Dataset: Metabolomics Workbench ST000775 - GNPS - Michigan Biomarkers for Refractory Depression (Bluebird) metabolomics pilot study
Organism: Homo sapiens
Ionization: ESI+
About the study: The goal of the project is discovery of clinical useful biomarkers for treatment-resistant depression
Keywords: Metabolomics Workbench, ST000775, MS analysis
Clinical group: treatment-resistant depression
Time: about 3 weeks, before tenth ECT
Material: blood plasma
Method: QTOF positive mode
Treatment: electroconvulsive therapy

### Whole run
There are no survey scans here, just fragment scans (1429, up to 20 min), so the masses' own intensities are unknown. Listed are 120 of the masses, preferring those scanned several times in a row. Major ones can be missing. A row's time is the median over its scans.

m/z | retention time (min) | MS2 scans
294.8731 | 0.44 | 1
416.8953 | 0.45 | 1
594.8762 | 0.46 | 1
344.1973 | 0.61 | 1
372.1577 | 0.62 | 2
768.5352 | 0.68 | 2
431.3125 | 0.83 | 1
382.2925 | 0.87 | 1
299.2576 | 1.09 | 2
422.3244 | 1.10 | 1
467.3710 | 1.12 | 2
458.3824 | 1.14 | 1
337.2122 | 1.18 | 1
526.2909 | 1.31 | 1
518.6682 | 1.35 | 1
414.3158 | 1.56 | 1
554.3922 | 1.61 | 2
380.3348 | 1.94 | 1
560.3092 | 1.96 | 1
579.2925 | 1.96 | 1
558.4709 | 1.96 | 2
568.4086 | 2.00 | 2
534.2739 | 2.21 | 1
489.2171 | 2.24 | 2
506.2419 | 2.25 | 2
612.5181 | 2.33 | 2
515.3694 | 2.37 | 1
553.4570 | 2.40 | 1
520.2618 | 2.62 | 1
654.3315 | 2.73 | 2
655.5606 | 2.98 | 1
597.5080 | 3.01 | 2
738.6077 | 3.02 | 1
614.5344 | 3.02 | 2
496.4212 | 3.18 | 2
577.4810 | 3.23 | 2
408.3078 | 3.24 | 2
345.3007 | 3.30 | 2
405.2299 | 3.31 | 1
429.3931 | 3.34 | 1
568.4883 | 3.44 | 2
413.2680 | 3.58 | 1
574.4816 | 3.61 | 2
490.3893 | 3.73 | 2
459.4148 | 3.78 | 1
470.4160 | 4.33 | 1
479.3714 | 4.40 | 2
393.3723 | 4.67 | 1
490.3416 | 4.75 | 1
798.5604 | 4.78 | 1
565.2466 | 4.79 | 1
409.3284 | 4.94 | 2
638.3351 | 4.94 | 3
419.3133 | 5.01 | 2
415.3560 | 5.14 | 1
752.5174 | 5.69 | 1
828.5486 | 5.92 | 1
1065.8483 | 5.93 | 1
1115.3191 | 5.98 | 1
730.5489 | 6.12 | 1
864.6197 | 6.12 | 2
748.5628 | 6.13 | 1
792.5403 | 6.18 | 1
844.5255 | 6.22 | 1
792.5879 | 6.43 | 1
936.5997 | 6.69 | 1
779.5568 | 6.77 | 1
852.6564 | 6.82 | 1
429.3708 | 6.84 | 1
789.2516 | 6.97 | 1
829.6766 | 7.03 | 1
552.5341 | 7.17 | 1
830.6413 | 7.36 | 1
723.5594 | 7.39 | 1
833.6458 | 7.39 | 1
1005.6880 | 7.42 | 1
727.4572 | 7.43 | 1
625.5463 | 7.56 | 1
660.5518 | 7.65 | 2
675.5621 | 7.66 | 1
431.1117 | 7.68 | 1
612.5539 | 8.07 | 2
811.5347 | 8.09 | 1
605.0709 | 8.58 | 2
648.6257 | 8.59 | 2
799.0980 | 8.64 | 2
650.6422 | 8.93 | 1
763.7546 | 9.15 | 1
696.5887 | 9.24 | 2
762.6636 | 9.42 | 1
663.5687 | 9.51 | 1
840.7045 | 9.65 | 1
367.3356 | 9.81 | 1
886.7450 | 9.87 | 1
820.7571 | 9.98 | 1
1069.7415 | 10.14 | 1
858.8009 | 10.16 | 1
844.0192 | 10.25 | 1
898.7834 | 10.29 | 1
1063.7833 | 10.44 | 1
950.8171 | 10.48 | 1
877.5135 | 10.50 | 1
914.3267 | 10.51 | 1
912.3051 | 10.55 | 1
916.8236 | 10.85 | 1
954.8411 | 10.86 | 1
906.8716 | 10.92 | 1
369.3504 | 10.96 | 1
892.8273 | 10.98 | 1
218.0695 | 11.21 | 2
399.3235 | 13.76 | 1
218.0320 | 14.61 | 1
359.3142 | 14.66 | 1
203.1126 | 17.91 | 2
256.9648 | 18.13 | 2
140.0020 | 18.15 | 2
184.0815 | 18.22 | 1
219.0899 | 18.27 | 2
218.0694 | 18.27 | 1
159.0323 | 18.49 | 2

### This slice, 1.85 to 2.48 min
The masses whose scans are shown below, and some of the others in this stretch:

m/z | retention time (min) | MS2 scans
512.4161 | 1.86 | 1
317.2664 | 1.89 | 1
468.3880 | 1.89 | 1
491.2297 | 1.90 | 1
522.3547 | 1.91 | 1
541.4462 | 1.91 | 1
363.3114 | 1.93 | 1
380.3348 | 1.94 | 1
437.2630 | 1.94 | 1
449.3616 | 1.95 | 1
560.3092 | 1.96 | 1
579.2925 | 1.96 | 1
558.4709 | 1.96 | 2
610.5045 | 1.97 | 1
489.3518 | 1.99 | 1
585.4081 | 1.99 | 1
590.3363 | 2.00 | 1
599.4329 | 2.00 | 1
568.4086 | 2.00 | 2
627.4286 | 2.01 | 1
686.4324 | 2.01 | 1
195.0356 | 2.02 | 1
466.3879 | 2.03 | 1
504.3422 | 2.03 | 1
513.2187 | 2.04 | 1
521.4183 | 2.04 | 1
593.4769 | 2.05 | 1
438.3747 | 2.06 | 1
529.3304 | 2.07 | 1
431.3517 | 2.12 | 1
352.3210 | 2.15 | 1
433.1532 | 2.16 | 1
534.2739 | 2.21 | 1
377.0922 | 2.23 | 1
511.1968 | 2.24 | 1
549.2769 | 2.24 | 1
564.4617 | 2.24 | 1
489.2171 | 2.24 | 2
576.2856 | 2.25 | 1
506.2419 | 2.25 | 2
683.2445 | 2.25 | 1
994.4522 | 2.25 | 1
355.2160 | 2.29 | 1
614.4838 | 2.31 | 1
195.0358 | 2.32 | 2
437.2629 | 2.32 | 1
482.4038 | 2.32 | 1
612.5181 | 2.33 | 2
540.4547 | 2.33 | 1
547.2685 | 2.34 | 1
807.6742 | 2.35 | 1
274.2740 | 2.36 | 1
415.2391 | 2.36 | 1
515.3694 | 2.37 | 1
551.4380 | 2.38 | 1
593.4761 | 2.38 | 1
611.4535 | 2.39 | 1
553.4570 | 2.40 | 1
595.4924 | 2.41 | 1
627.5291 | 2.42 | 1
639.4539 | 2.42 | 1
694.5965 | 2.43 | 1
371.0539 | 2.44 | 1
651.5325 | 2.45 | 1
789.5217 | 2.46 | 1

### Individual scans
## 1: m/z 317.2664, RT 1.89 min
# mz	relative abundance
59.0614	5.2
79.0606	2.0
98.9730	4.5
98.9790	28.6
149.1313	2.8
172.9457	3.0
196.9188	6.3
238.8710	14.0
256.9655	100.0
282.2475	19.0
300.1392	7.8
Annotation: Ion formula probably C18H37O4+. This scan alone may not settle the call. Much of the strong signal is not assigned to this ion.

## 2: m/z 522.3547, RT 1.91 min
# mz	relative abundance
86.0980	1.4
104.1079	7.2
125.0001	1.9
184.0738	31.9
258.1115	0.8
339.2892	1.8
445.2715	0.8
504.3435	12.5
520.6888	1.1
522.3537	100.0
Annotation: Fragments are those of a lysophosphatidylcholine. Mass fits LPC 18:1, C26H52NO7P, as [M+H]+.
Annotated peaks: 522.3537 C26H53NO7P+ precursor | 504.3435 C26H51NO6P+ loss of H2O | 339.2892 C21H39O3+ | 184.0738 C5H15NO4P+ | 125.0001 C2H6O4P+ | 104.1079 C5H14NO+

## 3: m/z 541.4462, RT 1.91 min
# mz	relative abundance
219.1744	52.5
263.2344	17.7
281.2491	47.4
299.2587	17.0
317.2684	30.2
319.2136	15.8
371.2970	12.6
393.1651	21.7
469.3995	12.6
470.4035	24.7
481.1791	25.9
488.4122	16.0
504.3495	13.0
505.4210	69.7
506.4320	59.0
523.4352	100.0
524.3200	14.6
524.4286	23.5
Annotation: Ion formula probably C32H61O6+. This scan alone may not settle the call.
Annotated peaks: 523.4352 C32H59O5+ loss of H2O | 506.4320 C32H58O4+• | 319.2136 C16H31O6+ | 317.2684 C18H37O4+ | 299.2587 C18H35O3+ | 281.2491 C18H33O2+ | 219.1744 C15H23O+

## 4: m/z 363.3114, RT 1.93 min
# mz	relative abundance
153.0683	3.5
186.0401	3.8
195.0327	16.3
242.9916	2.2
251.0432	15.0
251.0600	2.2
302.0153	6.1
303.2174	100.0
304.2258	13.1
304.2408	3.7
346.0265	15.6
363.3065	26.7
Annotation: Ion formula probably C20H43O5+. This scan alone may not settle the call. Much of the strong signal is not assigned to this ion.

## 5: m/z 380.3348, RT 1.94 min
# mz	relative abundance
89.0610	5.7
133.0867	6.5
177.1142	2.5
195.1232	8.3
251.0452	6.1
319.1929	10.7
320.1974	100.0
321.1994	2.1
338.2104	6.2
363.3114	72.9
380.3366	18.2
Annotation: Ion formula C20H46NO5+; adduct and structure open. Much of the strong signal is not assigned to this ion.

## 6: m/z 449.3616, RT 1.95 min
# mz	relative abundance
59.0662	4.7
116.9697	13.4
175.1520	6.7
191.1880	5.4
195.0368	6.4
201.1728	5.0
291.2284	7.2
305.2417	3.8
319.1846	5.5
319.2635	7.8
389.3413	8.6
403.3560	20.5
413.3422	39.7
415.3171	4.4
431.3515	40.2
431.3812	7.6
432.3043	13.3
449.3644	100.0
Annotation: C28H49O4+; most likely C28H48O4 as [M+H]+. No structure assigned.
Structure candidates for C28H48O4 [M+H]+, most likely first: CCOC(=O)CCC(C)C1CCC2C3C(O)C(CC)C4CC(O)CCC4(C)C3CCC12C, p=0.07 | CCCC1C(O)C2C3CCC(C(C)CCC(=O)OC)C3(C)CCC2C2(C)CCC(O)CC12, p=0.04 | COC(=O)CCC(C)C1CCC2C3C(O)CC4CC(C(C)C)CCC4(C)C3CC(O)C12C, p=0.03 | something else, p=0.86
Annotated peaks: 449.3644 C28H49O4+ precursor | 431.3515 C28H47O3+ loss of H2O | 413.3422 C28H45O2+ loss of 2 H2O | 403.3560 C27H47O2+ loss of CH2O2 | 389.3413 C26H45O2+ loss of C2H4O2 | 319.2635 C21H35O2+

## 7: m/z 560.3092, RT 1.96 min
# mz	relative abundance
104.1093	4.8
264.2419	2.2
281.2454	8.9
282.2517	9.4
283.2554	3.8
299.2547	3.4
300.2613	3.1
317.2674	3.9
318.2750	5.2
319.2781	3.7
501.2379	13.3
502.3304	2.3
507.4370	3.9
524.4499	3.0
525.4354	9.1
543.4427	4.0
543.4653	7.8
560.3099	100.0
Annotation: Comes out with scan 2, and the two masses fit one molecule, C26H52NO7P, as [M+H]+ there and [M+K]+ here. The ion is then C26H52KNO7P+.

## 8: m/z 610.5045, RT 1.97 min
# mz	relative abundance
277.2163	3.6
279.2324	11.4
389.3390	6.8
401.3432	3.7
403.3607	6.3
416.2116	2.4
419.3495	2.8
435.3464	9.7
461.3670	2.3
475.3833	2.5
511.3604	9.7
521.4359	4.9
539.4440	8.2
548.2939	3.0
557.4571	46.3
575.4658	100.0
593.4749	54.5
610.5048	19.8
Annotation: C36H68NO6+; most likely C36H64O6 as [M+NH4]+. No structure assigned.
Annotated peaks: 610.5048 C36H68NO6+ precursor | 575.4658 C36H63O5+ loss of H2O + NH3 | 557.4571 C36H61O4+ loss of 2 H2O + NH3 | 539.4440 C36H59O3+ | 521.4359 C36H57O2+ | 435.3464 C27H47O4+ | 403.3607 C27H47O2+ | 279.2324 C18H31O2+

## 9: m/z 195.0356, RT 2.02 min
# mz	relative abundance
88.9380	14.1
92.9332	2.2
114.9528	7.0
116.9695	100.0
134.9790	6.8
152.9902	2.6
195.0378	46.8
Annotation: Likely inorganic or metal-containing ion.

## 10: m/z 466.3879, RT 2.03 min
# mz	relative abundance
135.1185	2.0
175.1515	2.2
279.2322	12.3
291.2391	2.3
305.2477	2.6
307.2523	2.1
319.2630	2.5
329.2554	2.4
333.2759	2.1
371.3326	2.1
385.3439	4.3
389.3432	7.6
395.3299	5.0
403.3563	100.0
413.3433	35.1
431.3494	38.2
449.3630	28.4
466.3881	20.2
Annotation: Comes out with scan 6, and the two masses fit one molecule, C28H48O4, as [M+H]+ there and [M+NH4]+ here. A weak lead: FA 28:4;O2, C28H48O4, [M+NH4]+.
Annotated peaks: 466.3881 C28H52NO4+ precursor | 449.3630 C28H49O4+ loss of NH3 | 413.3433 C28H45O2+ loss of 2 H2O + NH3 | 403.3563 C27H47O2+ loss of CH5NO2 | 395.3299 C28H43O+ | 389.3432 C26H45O2+ loss of C2H7NO2 | 279.2322 C18H31O2+

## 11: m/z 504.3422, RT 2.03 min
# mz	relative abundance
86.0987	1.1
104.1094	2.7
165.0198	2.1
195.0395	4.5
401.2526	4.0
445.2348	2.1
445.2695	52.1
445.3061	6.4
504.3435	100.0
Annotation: Ion formula C28H51KNO4+; adduct and structure open. This ion alone may not settle the call.

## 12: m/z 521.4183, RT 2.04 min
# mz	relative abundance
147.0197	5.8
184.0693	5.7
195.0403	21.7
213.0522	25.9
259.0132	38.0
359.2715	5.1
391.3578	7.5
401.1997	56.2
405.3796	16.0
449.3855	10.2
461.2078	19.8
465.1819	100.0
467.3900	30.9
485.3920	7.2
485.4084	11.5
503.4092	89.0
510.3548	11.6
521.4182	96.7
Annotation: Neutral losses: H2O to 503.4092, 3 H2O to 467.3900.

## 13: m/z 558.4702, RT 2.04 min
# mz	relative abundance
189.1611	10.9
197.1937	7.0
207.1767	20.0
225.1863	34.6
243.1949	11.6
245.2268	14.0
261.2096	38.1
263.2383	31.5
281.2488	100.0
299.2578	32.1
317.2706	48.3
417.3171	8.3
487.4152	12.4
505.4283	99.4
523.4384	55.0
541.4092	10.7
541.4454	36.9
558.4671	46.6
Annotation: Ion formula probably C32H64NO6+.
Annotated peaks: 541.4454 C32H61O6+ loss of NH3 | 523.4384 C32H59O5+ loss of H2O + NH3 | 505.4283 C32H57O4+ loss of 2 H2O + NH3 | 487.4152 C32H55O3+ | 317.2706 C18H37O4+ | 299.2578 C18H35O3+ | 281.2488 C18H33O2+ | 263.2383 C18H31O+ | 261.2096 C17H27NO+• | 245.2268 C18H29+ | 243.1949 C14H27O3+ | 225.1863 C14H25O2+

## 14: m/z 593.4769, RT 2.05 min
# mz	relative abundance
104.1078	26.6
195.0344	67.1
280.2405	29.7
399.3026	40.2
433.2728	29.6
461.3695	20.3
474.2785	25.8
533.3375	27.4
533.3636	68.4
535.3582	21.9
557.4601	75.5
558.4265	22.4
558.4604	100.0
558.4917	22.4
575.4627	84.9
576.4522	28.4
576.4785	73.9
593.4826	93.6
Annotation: Comes out with scan 8, and together they fit one molecule, C36H64O6, as [M+NH4]+ there and [M+H]+ here. That would make the ion C36H65O6+.

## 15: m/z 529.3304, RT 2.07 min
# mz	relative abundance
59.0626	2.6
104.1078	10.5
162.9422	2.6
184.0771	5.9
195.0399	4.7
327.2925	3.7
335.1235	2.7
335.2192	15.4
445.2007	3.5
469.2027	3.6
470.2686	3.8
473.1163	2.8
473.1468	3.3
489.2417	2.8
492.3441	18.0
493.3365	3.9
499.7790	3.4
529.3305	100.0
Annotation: By mass alone: 104.1078 C5H14NO+.

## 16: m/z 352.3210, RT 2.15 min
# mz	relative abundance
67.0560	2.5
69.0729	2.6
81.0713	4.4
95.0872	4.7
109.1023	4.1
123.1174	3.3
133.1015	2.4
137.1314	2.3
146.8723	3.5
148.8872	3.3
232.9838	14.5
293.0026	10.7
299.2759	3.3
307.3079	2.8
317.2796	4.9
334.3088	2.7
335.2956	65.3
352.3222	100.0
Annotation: Ion formula C22H42NO2+; adduct and structure open.
Annotated peaks: 352.3222 C22H42NO2+ precursor | 335.2956 C22H39O2+ loss of NH3 | 299.2759 C22H35+ loss of 2 H2O + NH3 | 123.1174 C9H15+ | 109.1023 C8H13+

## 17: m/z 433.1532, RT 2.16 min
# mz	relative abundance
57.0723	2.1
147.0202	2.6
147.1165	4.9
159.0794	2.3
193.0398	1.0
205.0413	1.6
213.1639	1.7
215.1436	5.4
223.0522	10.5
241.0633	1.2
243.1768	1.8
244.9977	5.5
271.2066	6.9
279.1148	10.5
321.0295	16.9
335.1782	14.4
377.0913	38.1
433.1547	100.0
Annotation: Neutral losses: C4H8 to 377.0913, H3PO4 to 335.1782. By mass alone: 147.1165 C11H15+.

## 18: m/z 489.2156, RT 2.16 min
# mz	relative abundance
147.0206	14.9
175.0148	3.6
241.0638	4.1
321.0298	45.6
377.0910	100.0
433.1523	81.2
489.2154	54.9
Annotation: Ion formula probably C23H39O7P2+. This ion alone may not settle the call.
Annotated peaks: 489.2154 C23H39O7P2+ precursor | 433.1523 C19H31O7P2+ loss of C4H8 | 377.0910 C15H23O7P2+ | 321.0298 C11H15O7P2+ | 147.0206 C5H8O3P+

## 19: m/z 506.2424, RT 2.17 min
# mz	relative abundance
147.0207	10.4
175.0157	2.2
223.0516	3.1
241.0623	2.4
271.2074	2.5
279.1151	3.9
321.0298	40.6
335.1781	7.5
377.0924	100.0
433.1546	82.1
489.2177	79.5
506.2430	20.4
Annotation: C23H42NO7P2+; most likely C23H38O7P2 as [M+NH4]+. No structure assigned.
Structure candidates for C23H38O7P2 [M+NH4]+, most likely first: CC(C)(C)c1cc(C(C)(C)C)c(OP2OCC3(CO2)COP(=O)(O)OC3)c(C(C)(C)C)c1 (in silico), p=0.18 | something else, p=0.82
Annotated peaks: 506.2430 C23H42NO7P2+ precursor | 489.2177 C23H39O7P2+ loss of NH3 | 433.1546 C19H31O7P2+ loss of C4H11N | 377.0924 C15H23O7P2+ | 335.1781 C19H28O3P+ | 321.0298 C11H15O7P2+ | 147.0207 C5H8O3P+

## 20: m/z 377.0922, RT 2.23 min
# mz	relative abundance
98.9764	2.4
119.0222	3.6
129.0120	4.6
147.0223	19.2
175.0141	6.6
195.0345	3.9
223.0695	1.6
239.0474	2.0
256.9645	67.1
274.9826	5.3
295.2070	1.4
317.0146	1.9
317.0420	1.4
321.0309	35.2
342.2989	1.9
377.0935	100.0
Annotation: Likely iron adduct ion: FeC17H23NO5+.

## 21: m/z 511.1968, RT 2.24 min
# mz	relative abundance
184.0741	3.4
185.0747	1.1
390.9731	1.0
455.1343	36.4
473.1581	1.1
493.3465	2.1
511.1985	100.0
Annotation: Elutes with scan 19, and together they fit one molecule, C23H38O7P2, as [M+NH4]+ there and [M+Na]+ here. So this ion is probably C23H38NaO7P2+.
Annotated peaks: 511.1985 C23H38NaO7P2+ precursor | 455.1343 C19H30NaO7P2+ loss of C4H8

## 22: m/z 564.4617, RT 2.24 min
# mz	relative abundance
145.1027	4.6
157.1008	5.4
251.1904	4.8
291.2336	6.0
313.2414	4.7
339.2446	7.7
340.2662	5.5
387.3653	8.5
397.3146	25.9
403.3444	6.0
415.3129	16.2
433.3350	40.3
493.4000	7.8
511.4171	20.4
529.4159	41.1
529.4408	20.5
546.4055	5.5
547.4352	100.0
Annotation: Formula candidates: C34H62NO5+ 0.85. The first would be C34H58O5 as [M+NH4]+. Under C34H62NO5+: assigned product ions: 547.4352 C34H59O5+, 511.4171 C34H55O3+, 433.3350 C27H45O4+, 403.3444 C23H47O5+, 387.3653 C27H47O+, 291.2336 C19H31O2+, 157.1008 C12H13+.

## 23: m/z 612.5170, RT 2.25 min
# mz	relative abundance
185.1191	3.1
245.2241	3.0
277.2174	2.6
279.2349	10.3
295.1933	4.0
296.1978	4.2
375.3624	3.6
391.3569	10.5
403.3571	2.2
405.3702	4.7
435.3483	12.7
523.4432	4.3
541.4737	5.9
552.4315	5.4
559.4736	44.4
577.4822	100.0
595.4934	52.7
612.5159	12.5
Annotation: C36H70NO6+; most likely C36H66O6 as [M+NH4]+. No structure assigned.
Annotated peaks: 612.5159 C36H70NO6+ precursor | 595.4934 C36H67O6+ loss of NH3 | 577.4822 C36H65O5+ loss of H2O + NH3 | 559.4736 C36H63O4+ loss of 2 H2O + NH3 | 391.3569 C26H47O2+

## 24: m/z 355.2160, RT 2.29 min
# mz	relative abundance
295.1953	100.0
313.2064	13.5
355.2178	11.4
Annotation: Formula candidates: C22H28FN2O+ 0.25. Neutral losses: C2H2O to 313.2064, C2H4O2 to 295.1953.

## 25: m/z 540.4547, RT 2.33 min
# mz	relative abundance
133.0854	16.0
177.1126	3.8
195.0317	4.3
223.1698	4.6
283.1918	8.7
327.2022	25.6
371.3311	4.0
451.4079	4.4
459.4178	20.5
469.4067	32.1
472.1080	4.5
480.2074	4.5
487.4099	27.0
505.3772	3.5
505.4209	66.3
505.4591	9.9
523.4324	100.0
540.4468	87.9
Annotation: Neutral losses: NH3 to 523.4324, H2O + NH3 to 505.4209.

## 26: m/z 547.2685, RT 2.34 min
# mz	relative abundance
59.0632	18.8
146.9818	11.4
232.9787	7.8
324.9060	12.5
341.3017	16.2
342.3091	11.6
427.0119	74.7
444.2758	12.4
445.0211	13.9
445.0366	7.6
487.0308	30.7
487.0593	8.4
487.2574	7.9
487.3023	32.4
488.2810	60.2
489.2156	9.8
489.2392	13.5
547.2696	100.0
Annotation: Ion formula probably C25H45N2O7P2+. This ion alone may not settle the call.

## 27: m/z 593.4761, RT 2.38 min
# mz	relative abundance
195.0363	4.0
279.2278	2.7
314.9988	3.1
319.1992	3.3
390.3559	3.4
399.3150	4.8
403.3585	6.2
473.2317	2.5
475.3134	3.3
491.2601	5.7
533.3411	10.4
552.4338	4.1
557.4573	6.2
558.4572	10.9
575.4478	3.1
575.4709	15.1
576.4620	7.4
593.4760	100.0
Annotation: Ion formula probably C36H65O6+.

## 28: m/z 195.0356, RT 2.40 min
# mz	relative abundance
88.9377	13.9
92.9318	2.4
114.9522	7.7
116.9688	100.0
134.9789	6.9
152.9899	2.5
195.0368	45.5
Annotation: Likely inorganic or metal-containing ion.

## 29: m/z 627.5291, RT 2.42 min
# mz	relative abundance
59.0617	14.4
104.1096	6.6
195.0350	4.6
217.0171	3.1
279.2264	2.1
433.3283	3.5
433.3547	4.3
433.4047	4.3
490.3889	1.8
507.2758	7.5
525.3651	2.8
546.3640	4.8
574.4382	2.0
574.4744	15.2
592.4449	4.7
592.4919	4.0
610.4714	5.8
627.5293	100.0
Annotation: Ion formula probably C36H71N2O6+. This ion alone may not settle the call.

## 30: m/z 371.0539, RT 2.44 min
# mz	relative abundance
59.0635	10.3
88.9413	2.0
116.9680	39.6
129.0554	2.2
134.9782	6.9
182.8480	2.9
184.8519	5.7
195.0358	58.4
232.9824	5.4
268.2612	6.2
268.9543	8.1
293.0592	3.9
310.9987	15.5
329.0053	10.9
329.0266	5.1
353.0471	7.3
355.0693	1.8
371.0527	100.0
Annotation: Likely metal adduct ion.

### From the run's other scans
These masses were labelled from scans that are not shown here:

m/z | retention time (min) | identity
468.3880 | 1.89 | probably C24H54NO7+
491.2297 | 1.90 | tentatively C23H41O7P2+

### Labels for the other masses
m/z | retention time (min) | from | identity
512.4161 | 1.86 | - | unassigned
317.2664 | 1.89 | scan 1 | tentatively C18H37O4+ (the spectrum may be mixed)
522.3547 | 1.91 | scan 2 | LPC 18:1, C26H52NO7P [M+H]+
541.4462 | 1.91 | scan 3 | tentatively C32H61O6+
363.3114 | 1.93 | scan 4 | tentatively C20H43O5+ (the spectrum may be mixed)
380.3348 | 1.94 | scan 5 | probably C20H46NO5+ (the spectrum may be mixed)
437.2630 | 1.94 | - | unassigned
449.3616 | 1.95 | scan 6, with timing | probably [M+H]+ of the molecule that gives 466.3879 (tentatively FA 28:4;O2)
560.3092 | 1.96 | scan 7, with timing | probably [M+K]+ of the molecule that gives 522.3547 (LPC 18:1)
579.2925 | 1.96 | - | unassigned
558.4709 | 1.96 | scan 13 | tentatively C32H64NO6+
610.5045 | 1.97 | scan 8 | probably C36H64O6 [M+NH4]+
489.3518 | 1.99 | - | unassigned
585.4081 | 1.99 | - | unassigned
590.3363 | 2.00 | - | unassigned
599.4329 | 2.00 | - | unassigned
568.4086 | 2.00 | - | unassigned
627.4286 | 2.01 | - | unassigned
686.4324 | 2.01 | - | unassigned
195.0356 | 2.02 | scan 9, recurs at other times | probably an inorganic or metal-containing ion (perhaps background, or a peak's tail)
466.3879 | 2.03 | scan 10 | tentatively FA 28:4;O2, C28H48O4 [M+NH4]+
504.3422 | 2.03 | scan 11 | probably C28H51KNO4+
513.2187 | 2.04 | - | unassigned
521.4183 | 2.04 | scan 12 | unassigned
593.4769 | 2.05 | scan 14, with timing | probably [M+H]+ of the molecule that gives 610.5045 (C36H64O6)
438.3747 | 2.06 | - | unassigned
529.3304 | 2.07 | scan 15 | unassigned
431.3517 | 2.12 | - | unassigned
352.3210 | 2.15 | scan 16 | C22H42NO2+
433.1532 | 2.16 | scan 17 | unassigned
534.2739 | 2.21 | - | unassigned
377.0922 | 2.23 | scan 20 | probably an iron adduct ion
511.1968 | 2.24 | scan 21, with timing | probably [M+Na]+ of the molecule that gives 506.2419 (C23H38O7P2)
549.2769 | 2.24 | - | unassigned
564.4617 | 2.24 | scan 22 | unassigned
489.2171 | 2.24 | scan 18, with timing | probably [M+H]+ of the molecule that gives 506.2419 (C23H38O7P2)
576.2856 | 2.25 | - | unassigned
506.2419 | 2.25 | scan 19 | probably C23H38O7P2 [M+NH4]+
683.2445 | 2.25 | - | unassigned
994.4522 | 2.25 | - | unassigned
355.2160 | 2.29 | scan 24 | unassigned
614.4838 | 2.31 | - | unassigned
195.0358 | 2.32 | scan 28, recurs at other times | probably an inorganic or metal-containing ion (perhaps background, or a peak's tail)
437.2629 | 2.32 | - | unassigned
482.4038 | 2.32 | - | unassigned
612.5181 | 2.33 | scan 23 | probably C36H66O6 [M+NH4]+
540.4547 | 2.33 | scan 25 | unassigned
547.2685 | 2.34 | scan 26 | tentatively C25H45N2O7P2+
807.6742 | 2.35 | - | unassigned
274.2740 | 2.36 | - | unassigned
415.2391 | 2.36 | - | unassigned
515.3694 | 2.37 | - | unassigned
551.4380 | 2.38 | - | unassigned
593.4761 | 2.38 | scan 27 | tentatively C36H65O6+
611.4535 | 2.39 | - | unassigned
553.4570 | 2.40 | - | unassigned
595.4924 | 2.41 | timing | probably [M+H]+ of the molecule that gives 612.5181 (C36H66O6)
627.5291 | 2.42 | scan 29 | tentatively C36H71N2O6+
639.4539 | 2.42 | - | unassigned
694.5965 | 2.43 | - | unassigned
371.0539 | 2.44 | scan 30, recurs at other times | probably a metal adduct ion (perhaps background, or a peak's tail)
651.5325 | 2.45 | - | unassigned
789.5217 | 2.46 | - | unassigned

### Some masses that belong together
- At 1.91 min, 2 masses probably come from one molecule, LPC 18:1 (C26H52NO7P): 522.3547 [M+H]+ and 560.3092 [M+K]+.
- At 1.97 min, 2 masses probably come from one molecule, C36H64O6: 610.5045 [M+NH4]+ and 593.4769 [M+H]+.
- At 2.03 min, 2 masses probably come from one molecule, tentatively FA 28:4;O2 (C28H48O4): 466.3879 [M+NH4]+ and 449.3616 [M+H]+.
- At 2.25 min, 3 masses probably come from one molecule, C23H38O7P2: 506.2419 [M+NH4]+, 489.2171 [M+H]+ and 511.1968 [M+Na]+.
- At 2.33 min, 2 masses probably come from one molecule, C36H66O6: 612.5181 [M+NH4]+ and 595.4924 [M+H]+.